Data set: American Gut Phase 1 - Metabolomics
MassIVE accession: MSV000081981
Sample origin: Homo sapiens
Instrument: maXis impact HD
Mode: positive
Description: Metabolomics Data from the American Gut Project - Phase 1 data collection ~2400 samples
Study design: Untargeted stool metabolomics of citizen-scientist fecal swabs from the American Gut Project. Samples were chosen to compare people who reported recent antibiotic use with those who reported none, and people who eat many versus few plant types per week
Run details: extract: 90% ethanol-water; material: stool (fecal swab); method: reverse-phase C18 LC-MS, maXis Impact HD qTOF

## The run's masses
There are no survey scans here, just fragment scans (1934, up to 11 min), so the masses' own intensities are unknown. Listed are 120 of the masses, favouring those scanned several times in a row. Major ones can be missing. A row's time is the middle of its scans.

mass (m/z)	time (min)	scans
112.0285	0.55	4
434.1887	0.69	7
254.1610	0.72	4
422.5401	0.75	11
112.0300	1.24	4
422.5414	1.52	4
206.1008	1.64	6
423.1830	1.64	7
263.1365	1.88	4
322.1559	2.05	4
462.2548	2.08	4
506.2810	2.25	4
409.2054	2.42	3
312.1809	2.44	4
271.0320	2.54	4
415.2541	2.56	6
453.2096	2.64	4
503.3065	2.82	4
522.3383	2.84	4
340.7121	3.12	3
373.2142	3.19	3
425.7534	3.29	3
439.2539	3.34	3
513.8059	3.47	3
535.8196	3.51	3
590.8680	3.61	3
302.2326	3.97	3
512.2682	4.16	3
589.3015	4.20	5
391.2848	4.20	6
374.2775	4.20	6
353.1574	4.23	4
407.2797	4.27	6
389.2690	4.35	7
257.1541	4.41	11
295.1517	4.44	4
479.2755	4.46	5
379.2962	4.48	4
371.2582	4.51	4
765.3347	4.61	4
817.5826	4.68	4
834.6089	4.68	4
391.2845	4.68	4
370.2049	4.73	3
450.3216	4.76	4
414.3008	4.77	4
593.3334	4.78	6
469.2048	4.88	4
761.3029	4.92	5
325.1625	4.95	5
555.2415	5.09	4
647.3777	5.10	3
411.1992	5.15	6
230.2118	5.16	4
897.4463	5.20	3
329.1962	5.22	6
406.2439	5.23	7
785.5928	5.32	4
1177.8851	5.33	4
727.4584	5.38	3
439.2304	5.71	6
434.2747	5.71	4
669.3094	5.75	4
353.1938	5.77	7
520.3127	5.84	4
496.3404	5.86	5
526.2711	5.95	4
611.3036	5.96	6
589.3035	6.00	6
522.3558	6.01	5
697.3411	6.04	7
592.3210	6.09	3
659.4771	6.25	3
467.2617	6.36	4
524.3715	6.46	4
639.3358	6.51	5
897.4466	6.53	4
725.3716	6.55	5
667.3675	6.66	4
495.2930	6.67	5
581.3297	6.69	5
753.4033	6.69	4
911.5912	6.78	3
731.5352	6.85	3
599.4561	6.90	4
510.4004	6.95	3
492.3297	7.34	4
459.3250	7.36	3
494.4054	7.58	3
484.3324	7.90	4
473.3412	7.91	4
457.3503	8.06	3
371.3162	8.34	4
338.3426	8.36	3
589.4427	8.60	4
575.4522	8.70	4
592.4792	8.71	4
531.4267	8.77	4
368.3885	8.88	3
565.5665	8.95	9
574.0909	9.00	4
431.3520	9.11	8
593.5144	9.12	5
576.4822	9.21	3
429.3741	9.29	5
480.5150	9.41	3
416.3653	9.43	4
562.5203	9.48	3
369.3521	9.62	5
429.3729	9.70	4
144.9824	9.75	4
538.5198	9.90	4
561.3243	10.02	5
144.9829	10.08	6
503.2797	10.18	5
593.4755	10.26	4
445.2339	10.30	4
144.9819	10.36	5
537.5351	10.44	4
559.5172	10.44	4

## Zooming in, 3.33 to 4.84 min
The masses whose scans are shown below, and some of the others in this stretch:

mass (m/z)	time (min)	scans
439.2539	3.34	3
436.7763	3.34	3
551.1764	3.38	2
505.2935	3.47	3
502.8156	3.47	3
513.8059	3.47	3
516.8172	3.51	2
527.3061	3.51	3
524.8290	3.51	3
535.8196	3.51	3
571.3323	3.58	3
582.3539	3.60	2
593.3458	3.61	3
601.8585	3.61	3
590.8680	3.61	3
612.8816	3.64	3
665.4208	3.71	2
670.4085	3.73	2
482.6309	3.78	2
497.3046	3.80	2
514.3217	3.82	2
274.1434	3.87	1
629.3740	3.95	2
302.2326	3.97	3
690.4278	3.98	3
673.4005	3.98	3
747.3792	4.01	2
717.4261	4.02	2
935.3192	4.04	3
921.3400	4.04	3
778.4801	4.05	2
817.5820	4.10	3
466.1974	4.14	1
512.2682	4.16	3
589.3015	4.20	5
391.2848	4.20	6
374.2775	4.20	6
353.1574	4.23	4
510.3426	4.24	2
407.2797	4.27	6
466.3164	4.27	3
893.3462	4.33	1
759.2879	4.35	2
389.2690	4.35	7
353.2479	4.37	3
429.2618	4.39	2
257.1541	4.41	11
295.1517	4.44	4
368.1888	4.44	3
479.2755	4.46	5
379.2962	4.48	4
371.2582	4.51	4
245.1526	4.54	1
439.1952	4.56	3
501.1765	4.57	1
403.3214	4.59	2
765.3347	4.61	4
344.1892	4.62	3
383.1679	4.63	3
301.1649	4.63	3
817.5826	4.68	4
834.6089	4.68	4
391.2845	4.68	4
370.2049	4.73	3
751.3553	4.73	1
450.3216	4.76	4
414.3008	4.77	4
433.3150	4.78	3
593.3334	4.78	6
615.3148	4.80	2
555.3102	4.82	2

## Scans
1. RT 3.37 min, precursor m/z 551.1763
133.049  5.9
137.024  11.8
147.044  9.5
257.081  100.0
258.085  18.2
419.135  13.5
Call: C26H31O13+; most likely C26H30O13 as [M+H]+. No structure assigned. Confidence 0.97.
Structure candidates for C26H30O13 [M+H]+, most likely first:
  Neoliquiritin 2''-apioside, O=C1CC(c2ccc(O)cc2)Oc2cc(OC3OC(CO)C(O)C(O)C3OC3OCC(O)(CO)C3O)ccc21 (0.26)
  Liquiritin apioside, O=C1CC(c2ccc(OC3OC(CO)C(O)C(O)C3OC3OCC(O)(CO)C3O)cc2)Oc2cc(O)ccc21 (0.16)
  Isoliquiritin apioside, O=C(C=Cc1ccc(OC2OC(CO)C(O)C(O)C2OC2OCC(O)(CO)C2O)cc1)c1ccc(O)cc1O (0.09)
  Liguiritigenin-7-O-apiosyl-4'-O-glucoside, O=C1CC(c2ccc(OC3OC(CO)C(O)C(O)C3O)cc2)Oc2cc(OC3OCC(O)(CO)C3O)ccc21 (0.05)
  other (0.44)
Fragment ions:
  419.135 = C21H23O9+
  257.081 = C15H13O4+
  147.044 = C9H7O2+
  137.024 = C7H5O3+

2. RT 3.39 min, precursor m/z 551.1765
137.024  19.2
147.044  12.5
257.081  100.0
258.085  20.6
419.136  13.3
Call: Liquiritin apioside, C26H30O13, [M+H]+, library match (level 2). SMILES O=C1CC(c2ccc(OC3OC(CO)C(O)C(O)C3OC3OCC(O)(CO)C3O)cc2)Oc2cc(O)ccc21 Could also be Licraside (O=C(C=Cc1ccc(O)cc1)c1ccc(OC2OC(CO)C(O)C(O)C2OC2OCC(O)(CO)C2O)cc1O).
Fragment ions:
  257.081 = C15H13O4+
  147.044 = C9H7O2+

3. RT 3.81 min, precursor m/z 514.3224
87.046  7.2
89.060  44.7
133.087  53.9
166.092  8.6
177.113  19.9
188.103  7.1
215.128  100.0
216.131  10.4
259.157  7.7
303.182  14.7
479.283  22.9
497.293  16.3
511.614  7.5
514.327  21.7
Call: C23H48NO11+; most likely C23H44O11 as [M+NH4]+. No structure assigned. Confidence 0.91.
Structure candidates for C23H44O11 [M+NH4]+, most likely first:
  O=C(O)CCCCCCCC(=O)OCCOCCOCCOCCOCCOCCOCCO (in silico) (0.20)
  other (0.80)
Fragment ions:
  514.327 = C23H48NO11+ (precursor)
  215.128 = C11H19O4+
  177.113 = C8H17O4+
  89.060 = C4H9O2+

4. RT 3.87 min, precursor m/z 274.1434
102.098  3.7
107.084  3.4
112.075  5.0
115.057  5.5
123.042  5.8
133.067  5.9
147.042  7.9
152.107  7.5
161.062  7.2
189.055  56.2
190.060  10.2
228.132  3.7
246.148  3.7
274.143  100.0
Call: Ion formula C16H20NO3+; adduct and structure open. Confidence 0.99.
Fragment ions:
  274.143 = C16H20NO3+ (precursor)
  189.055 = C11H9O3+ loss of C5H11N
  152.107 = C9H14NO+
  112.075 = C6H10NO+

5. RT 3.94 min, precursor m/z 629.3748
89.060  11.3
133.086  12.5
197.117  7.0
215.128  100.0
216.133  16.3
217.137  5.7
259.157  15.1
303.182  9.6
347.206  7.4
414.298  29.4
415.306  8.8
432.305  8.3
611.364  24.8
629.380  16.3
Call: C29H57O14+; most likely C29H56O14 as [M+H]+. No structure assigned. Confidence 0.94.
Structure candidates for C29H56O14 [M+H]+, most likely first:
  O=C(O)CCCCCCCC(=O)OCCOCCOCCOCCOCCOCCOCCOCCOCCOCCO (in silico) (0.20)
  other (0.80)
Fragment ions:
  629.380 = C29H57O14+ (precursor)
  611.364 = C29H55O13+ loss of H2O
  415.306 = C23H43O6+
  347.206 = C17H31O7+
  215.128 = C11H19O4+
  197.117 = C11H17O3+
  89.060 = C4H9O2+

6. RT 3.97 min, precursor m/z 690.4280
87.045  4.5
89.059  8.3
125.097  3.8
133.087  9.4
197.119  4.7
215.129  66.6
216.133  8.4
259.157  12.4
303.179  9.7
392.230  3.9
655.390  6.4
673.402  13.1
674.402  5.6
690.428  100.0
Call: C31H64NO15+; most likely C31H60O15 as [M+NH4]+. No structure assigned. Confidence 0.92.
Structure candidates for C31H60O15 [M+NH4]+, most likely first:
  O=C(O)CCCCCCCC(=O)OCCOCCOCCOCCOCCOCCOCCOCCOCCOCCOCCO (in silico) (0.19)
  other (0.81)
Fragment ions:
  690.428 = C31H64NO15+ (precursor)
  673.402 = C31H61O15+ loss of NH3
  655.390 = C31H59O14+ loss of H2O + NH3
  259.157 = C16H21NO2+•
  215.129 = C11H19O4+
  125.097 = C8H13O+
  89.059 = C4H9O2+
  87.045 = C4H7O2+

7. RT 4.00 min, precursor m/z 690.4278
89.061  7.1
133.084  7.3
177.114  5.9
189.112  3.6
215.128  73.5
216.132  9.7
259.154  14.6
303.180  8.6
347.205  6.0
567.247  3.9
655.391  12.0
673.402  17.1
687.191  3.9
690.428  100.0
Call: C31H64NO15+; most likely C31H60O15 as [M+NH4]+. No structure assigned. Confidence 0.91.
Structure candidates for C31H60O15 [M+NH4]+, most likely first:
  O=C(O)CCCCCCCC(=O)OCCOCCOCCOCCOCCOCCOCCOCCOCCOCCOCCO (in silico) (0.19)
  other (0.81)
Fragment ions:
  690.428 = C31H64NO15+ (precursor)
  673.402 = C31H61O15+ loss of NH3
  655.391 = C31H59O14+ loss of H2O + NH3
  347.205 = C17H31O7+
  303.180 = C15H27O6+
  259.154 = C13H23O5+
  215.128 = C11H19O4+
  189.112 = C9H17O4+

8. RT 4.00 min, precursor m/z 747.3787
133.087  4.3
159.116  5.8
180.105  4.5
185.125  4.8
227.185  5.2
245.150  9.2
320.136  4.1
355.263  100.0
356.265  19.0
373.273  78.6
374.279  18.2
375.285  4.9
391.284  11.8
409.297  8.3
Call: C36H59O16+; most likely C36H58O16 as [M+H]+. No structure assigned. Confidence 0.95.
Structure candidates for C36H58O16 [M+H]+, most likely first:
  CC(CCC(=O)O)C1CCC2C3C(O)CC4CC(OC5OC(C(=O)O)C(OC6OC(CO)C(O)C(O)C6O)C(O)C5O)CCC4(C)C3CC(O)C12C (in silico) (0.09)
  CC(CCC(=O)O)C1CCC2C3C(O)CC4CC(OC5OC(C(=O)O)C(O)C(OC6OC(CO)C(O)C(O)C6O)C5O)CCC4(C)C3CC(O)C12C (in silico) (0.07)
  other (0.84)
Fragment ions:
  409.297 = C24H41O5+
  391.284 = C24H39O4+
  373.273 = C24H37O3+
  355.263 = C24H35O2+

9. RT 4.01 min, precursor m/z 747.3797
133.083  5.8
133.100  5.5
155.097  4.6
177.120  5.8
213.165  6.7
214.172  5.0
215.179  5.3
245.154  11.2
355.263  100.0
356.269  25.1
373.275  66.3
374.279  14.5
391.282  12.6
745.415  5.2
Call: C36H59O16+; most likely C36H58O16 as [M+H]+. No structure assigned. Confidence 0.94.
Structure candidates for C36H58O16 [M+H]+, most likely first:
  CC(CCC(=O)O)C1CCC2C3C(O)CC4CC(OC5OC(C(=O)O)C(OC6OC(CO)C(O)C(O)C6O)C(O)C5O)CCC4(C)C3CC(O)C12C (in silico) (0.09)
  CC(CCC(=O)O)C1CCC2C3C(O)CC4CC(OC5OC(C(=O)O)C(O)C(OC6OC(CO)C(O)C(O)C6O)C5O)CCC4(C)C3CC(O)C12C (in silico) (0.07)
  other (0.84)
Fragment ions:
  373.275 = C24H37O3+
  355.263 = C24H35O2+
  245.154 = C16H21O2+
  215.179 = C16H23+

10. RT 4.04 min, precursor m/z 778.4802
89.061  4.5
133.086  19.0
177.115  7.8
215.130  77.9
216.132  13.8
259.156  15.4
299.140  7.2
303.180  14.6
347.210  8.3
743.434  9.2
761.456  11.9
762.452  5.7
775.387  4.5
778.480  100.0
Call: Ion formula C35H72NO17+; adduct and structure open. Confidence 0.98.
Fragment ions:
  778.480 = C35H72NO17+ (precursor)
  347.210 = C20H29NO4+•
  303.180 = C15H27O6+
  259.156 = C16H21NO2+•
  215.130 = C14H17NO+•
  177.115 = C11H15NO+•

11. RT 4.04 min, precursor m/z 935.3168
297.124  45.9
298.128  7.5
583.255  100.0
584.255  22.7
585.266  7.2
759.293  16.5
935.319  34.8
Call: Ion formula probably C45H51N4O18+. Confidence 0.54.
Fragment ions:
  935.319 = C45H51N4O18+ (precursor)
  585.266 = C27H41N2O12+
  297.124 = C17H17N2O3+

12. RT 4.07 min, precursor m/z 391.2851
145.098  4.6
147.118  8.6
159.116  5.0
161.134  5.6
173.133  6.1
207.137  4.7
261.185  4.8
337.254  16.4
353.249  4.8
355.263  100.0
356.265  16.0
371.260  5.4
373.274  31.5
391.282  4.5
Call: Ion formula C24H39O4+; adduct and structure open. Confidence 1.00.
Fragment ions:
  391.282 = C24H39O4+ (precursor)
  373.274 = C24H37O3+ loss of H2O
  355.263 = C24H35O2+ loss of 2 H2O
  337.254 = C24H33O+ loss of 3 H2O
  261.185 = C17H25O2+
  207.137 = C13H19O2+
  173.133 = C13H17+
  159.116 = C12H15+

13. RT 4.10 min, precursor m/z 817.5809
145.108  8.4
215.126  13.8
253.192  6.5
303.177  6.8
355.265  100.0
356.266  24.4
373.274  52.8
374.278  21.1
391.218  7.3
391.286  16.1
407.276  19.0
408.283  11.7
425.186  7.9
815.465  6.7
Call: Ion formula probably C48H81O10+. Confidence 0.61.
Fragment ions:
  408.283 = C31H36+•
  373.274 = C24H37O3+
  355.265 = C24H35O2+

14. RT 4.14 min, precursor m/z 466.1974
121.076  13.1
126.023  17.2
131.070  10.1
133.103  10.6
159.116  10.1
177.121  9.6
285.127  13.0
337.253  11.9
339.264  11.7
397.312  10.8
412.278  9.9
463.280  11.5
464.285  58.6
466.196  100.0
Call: Fragments with one fitting formula: 131.070 C6H11O3+, 121.076 C7H9N2+.

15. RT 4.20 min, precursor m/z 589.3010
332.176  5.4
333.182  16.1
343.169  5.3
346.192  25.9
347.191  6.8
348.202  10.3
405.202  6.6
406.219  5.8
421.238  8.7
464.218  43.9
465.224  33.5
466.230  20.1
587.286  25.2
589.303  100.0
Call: C33H41N4O6+; most likely C33H40N4O6 as [M+H]+. No structure assigned. Confidence 0.96.
Structure candidates for C33H40N4O6 [M+H]+, most likely first:
  CC=C1C(=Cc2[nH]c(C=C3N=C(CC4NC(=O)C(CC)=C4C)C(C)=C3CCC(=O)O)c(CCC(=O)O)c2C)NC(=O)C1C (in silico) (0.11)
  other (0.89)
Fragment ions:
  589.303 = C33H41N4O6+ (precursor)
  465.224 = C26H31N3O5+•
  464.218 = C26H30N3O5+
  405.202 = C21H29N2O6+
  346.192 = C22H24N3O+
  343.169 = C24H23O2+
  333.182 = C18H25N2O4+
  332.176 = C21H22N3O+

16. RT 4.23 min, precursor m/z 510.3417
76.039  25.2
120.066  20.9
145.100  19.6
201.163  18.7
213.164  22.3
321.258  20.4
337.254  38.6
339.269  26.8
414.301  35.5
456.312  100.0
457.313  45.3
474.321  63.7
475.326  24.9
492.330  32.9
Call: Ion formula C28H48NO7+; adduct and structure open. Confidence 0.97.
Fragment ions:
  474.321 = C28H44NO5+ loss of 2 H2O
  456.312 = C28H42NO4+ loss of 3 H2O
  414.301 = C26H40NO3+
  213.164 = C16H21+
  201.163 = C15H21+
  145.100 = C11H13+
  120.066 = C4H10NO3+
  76.039 = C2H6NO2+

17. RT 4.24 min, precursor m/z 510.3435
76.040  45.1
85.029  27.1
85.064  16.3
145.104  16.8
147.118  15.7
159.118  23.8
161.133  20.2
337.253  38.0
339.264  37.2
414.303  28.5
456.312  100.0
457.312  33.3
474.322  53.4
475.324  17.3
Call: Ion formula C28H48NO7+; adduct and structure open. Confidence 0.94.
Fragment ions:
  474.322 = C28H44NO5+ loss of 2 H2O
  456.312 = C28H42NO4+ loss of 3 H2O
  161.133 = C12H17+
  147.118 = C11H15+
  85.064 = C5H9O+
  85.029 = C4H5O2+
  76.040 = C2H6NO2+

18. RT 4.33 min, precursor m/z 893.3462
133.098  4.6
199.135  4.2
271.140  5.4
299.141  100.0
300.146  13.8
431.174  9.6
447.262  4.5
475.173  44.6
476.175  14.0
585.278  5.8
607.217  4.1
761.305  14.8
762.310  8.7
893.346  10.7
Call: C44H53N4O16+; most likely C44H52N4O16 as [M+H]+. No structure assigned. Confidence 0.77.
Structure candidates for C44H52N4O16 [M+H]+, most likely first:
  C=CC1=C(C)C(=Cc2c(C)c(CCC(=O)O)c(Cc3[nH]c(C=C4NC(=O)C(C)=C4C=C)c(C)c3CCC(=O)OC3OCC(O)C(O)C3O)n2C2OC(C(=O)O)C(O)C(O)C2O)NC1=O (in silico) (0.04)
  C=CC1=C(C)C(=Cc2[nH]c(Cc3[nH]c(C=C4NC(=O)C(C)=C4C=C)c(C)c3CCC(=O)OC3OCC(O)C(O)C3O)c(CCC(=O)OC3OC(C(=O)O)C(O)C(O)C3O)c2C)NC1=O (in silico) (0.03)
  C=CC1=C(C)C(=Cc2c(C)c(CCC(=O)O)c(Cc3[nH]c(C=C4NC(=O)C(C)=C4C=C)c(C)c3CCC(=O)OC3OC(C(=O)O)C(O)C(O)C3O)n2C2OC(CO)C(O)C2O)NC1=O (in silico) (0.03)
  other (0.90)
Fragment ions:
  893.346 = C44H53N4O16+ (precursor)
  761.305 = C39H45N4O12+
  475.173 = C23H27N2O9+
  299.141 = C20H17N3+•

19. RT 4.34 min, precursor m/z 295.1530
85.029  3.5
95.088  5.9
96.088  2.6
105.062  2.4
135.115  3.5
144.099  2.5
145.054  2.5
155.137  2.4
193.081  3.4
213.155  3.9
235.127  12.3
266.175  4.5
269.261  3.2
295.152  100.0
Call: Ion formula probably C14H24NaO5+. A better scan would help confirm this.

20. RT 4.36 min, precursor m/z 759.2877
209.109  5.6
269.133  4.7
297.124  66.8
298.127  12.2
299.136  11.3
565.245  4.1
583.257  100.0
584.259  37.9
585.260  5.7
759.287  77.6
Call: C39H43N4O12+; most likely C39H42N4O12 as [M+H]+. No structure assigned. Confidence 0.92.
Fragment ions:
  759.287 = C39H43N4O12+ (precursor)
  299.136 = C12H19N4O5+
  297.124 = C17H17N2O3+
  269.133 = C21H17+

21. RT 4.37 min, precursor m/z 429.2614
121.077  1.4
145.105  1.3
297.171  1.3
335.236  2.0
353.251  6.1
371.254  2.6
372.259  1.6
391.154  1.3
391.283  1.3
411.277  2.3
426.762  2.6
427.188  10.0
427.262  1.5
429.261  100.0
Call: Ion formula probably C24H38NaO5+.

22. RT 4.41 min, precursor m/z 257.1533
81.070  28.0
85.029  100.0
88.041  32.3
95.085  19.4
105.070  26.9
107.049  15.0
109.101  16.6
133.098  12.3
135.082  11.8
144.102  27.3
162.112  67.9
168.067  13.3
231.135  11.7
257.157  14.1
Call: [M+H]+ of C17H20O2; best candidate, uncertain: Bisphenol C, Cc1cc(C(C)(C)c2ccc(O)c(C)c2)ccc1O. A better scan would help confirm this. Confidence 0.53.
Structure candidates for C17H20O2 [M+H]+, most likely first:
  Bisphenol C, Cc1cc(C(C)(C)c2ccc(O)c(C)c2)ccc1O (0.53)
  3,3-Bis(4-hydroxyphenyl)pentane, CCC(CC)(c1ccc(O)cc1)c1ccc(O)cc1 (0.03)
  3-[2-(3-hydroxy-2-methylphenyl)propan-2-yl]-2-methylphenol, Cc1c(O)cccc1C(C)(C)c1cccc(O)c1C (0.03)
  other (0.41)
Fragment ions:
  109.101 = C8H13+
  107.049 = C7H7O+
  105.070 = C8H9+
  95.085 = C7H11+
  85.029 = C4H5O2+
  81.070 = C6H9+

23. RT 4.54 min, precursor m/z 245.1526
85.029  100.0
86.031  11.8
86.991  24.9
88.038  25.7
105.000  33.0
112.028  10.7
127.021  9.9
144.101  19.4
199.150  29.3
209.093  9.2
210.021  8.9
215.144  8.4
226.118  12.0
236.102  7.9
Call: Fragments with one fitting formula: 85.029 C4H5O2+.

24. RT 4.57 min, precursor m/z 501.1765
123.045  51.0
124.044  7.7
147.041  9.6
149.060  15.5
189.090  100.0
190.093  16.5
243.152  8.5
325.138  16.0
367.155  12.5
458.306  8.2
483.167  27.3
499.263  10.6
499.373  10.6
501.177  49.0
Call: Level 4: C20H21FN10O5 | [M+H]+.
Fragment ions:
  501.177 = C20H22FN10O5+ (precursor)
  483.167 = C20H20FN10O4+ loss of H2O

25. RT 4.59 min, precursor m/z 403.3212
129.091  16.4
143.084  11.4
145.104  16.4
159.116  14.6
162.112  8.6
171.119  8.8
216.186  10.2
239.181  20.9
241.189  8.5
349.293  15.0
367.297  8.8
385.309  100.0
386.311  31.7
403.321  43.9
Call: Ion formula C26H43O3+; adduct and structure open. Confidence 0.98.
Fragment ions:
  403.321 = C26H43O3+ (precursor)
  385.309 = C26H41O2+ loss of H2O
  159.116 = C12H15+
  129.091 = C7H13O2+

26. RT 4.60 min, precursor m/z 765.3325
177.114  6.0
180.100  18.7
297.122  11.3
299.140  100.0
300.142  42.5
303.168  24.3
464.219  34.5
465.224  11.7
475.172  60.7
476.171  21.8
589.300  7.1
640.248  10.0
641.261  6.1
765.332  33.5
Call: C39H49N4O12+; most likely C39H48N4O12 as [M+H]+. No structure assigned. Confidence 0.74. Likely class: Tetrapyrroles and derivatives.
Fragment ions:
  765.332 = C39H49N4O12+ (precursor)
  641.261 = C34H41O12+
  476.171 = C27H26NO7+
  475.172 = C23H27N2O9+
  299.140 = C17H19N2O3+
  297.122 = C14H19NO6+•
  177.114 = C9H13N4+

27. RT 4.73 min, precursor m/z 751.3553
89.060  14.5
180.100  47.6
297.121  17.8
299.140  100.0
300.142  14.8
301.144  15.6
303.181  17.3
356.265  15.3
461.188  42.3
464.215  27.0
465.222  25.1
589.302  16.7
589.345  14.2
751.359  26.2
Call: Neutral losses: C6H10O5 to 589.302. Fragments with one fitting formula: 89.060 C4H9O2+.

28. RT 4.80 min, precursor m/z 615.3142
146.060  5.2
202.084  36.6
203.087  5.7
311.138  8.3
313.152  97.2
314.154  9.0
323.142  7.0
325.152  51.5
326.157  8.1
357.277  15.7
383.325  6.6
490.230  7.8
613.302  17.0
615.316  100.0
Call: C33H44N4NaO6+; most likely C33H44N4O6 as [M+Na]+. No structure assigned. Confidence 0.90.
Structure candidates for C33H44N4O6 [M+Na]+, most likely first:
  CCC1=C(C)C(Cc2[nH]c(Cc3[nH]c(CC4NC(=O)C(CC)=C4C)c(C)c3CCC(=O)O)c(CCC(=O)O)c2C)NC1=O (0.27)
  Urobilinogen, CCC1=C(C)C(Cc2[nH]c(Cc3[nH]c(CC4NC(=O)C(C)=C4CC)c(C)c3CCC(=O)O)c(CCC(=O)O)c2C)NC1=O (0.26)
  other (0.47)
Fragment ions:
  615.316 = C33H44N4NaO6+ (precursor)
  490.230 = C26H33N3NaO5+
  357.277 = C22H38NaO2+
  325.152 = C17H22N2NaO3+
  313.152 = C16H22N2NaO3+
  311.138 = C18H19N2O3+
  202.084 = C10H13NNaO2+
  146.060 = C9H8NO+

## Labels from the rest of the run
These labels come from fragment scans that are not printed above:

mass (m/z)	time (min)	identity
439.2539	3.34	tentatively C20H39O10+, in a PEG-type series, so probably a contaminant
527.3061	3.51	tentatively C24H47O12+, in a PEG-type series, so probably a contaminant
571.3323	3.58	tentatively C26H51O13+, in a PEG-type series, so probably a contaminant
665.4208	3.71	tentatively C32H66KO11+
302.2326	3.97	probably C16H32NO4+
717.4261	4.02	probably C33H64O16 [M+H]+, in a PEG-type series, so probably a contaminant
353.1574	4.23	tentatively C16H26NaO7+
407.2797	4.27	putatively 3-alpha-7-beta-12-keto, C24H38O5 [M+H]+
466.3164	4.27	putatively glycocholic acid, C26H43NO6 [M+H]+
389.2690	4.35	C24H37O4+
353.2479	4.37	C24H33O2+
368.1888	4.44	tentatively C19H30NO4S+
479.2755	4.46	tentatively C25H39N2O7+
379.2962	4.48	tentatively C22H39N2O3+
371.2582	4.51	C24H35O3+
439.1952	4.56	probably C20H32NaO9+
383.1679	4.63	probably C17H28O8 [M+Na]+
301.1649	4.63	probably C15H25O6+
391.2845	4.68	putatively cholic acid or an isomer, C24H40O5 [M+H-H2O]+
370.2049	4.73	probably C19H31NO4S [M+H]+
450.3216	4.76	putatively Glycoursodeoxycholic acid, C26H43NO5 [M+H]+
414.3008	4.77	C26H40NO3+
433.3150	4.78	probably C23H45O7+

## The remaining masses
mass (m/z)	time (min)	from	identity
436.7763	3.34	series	likely a PEG-type polymer or detergent, one of a series with steps of C2H4O
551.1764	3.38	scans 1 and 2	putatively Liquiritin apioside or an isomer, C26H30O13 [M+H]+
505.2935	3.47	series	likely a PEG-type polymer or detergent, one of a series with steps of C2H4O
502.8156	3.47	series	likely a PEG-type polymer or detergent, one of a series with steps of C2H4O
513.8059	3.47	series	likely a PEG-type polymer or detergent, one of a series with steps of C2H4O
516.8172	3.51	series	likely a PEG-type polymer or detergent, one of a series with steps of C2H4O
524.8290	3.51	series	likely a PEG-type polymer or detergent, one of a series with steps of C2H4O
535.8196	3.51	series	likely a PEG-type polymer or detergent, one of a series with steps of C2H4O
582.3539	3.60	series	likely a PEG-type polymer or detergent, one of a series with steps of C2H4O
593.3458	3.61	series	likely a PEG-type polymer or detergent, one of a series with steps of C2H4O
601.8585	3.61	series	likely a PEG-type polymer or detergent, one of a series with steps of C2H4O
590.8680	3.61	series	likely a PEG-type polymer or detergent, one of a series with steps of C2H4O
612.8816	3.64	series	likely a PEG-type polymer or detergent, one of a series with steps of C2H4O
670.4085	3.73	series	likely a PEG-type polymer or detergent, one of a series with steps of C2H4O
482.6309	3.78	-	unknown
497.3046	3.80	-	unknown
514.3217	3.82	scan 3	probably C23H44O11 [M+NH4]+
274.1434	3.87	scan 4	C16H20NO3+
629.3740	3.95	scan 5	probably C29H56O14 [M+H]+, in a PEG-type series, so probably a contaminant
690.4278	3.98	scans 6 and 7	probably C31H60O15 [M+NH4]+
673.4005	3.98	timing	probably [M+H]+ of the molecule that gives 690.4278 (C31H60O15)
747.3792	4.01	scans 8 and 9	probably C36H58O16 [M+H]+
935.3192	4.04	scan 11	tentatively C45H51N4O18+
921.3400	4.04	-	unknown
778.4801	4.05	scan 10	C35H72NO17+
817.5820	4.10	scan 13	tentatively C48H81O10+
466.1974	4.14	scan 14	unknown
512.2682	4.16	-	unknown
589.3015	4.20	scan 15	probably C33H40N4O6 [M+H]+
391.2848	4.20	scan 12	C24H39O4+
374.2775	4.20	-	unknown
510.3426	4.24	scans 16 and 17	C28H48NO7+
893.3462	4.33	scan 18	probably C44H52N4O16 [M+H]+
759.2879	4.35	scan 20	probably C39H42N4O12 [M+H]+
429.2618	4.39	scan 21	tentatively C24H38NaO5+
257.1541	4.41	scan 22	tentatively Bisphenol C, C17H20O2 [M+H]+, usually a lab contaminant
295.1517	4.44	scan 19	tentatively C14H24NaO5+
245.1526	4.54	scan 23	unknown
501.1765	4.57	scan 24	probably C20H21FN10O5 [M+H]+
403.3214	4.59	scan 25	C26H43O3+
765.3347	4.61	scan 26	probably C39H48N4O12 [M+H]+
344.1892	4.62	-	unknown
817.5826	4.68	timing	probably [2M+H]+ of the molecule that gives 391.2845 (putatively cholic acid or an isomer)
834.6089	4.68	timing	probably [2M+NH4]+ of the molecule that gives 391.2845 (putatively cholic acid or an isomer)
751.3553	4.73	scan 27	unknown
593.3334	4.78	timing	probably [M+H]+ of the molecule that gives 615.3148 (C33H44N4O6)
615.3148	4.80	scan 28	probably C33H44N4O6 [M+Na]+
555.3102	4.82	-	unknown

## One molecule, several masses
- At 3.98 min, 2 masses probably come from one molecule, C31H60O15: 690.4278 [M+NH4]+ and 673.4005 [M+H]+.
- At 4.68 min, 3 masses probably come from one molecule, putatively cholic acid or an isomer (C24H40O5): 391.2845 [M+H-H2O]+, 817.5826 [2M+H]+ and 834.6089 [2M+NH4]+.
- At 4.80 min, 2 masses probably come from one molecule, C33H44N4O6: 615.3148 [M+Na]+ and 593.3334 [M+H]+.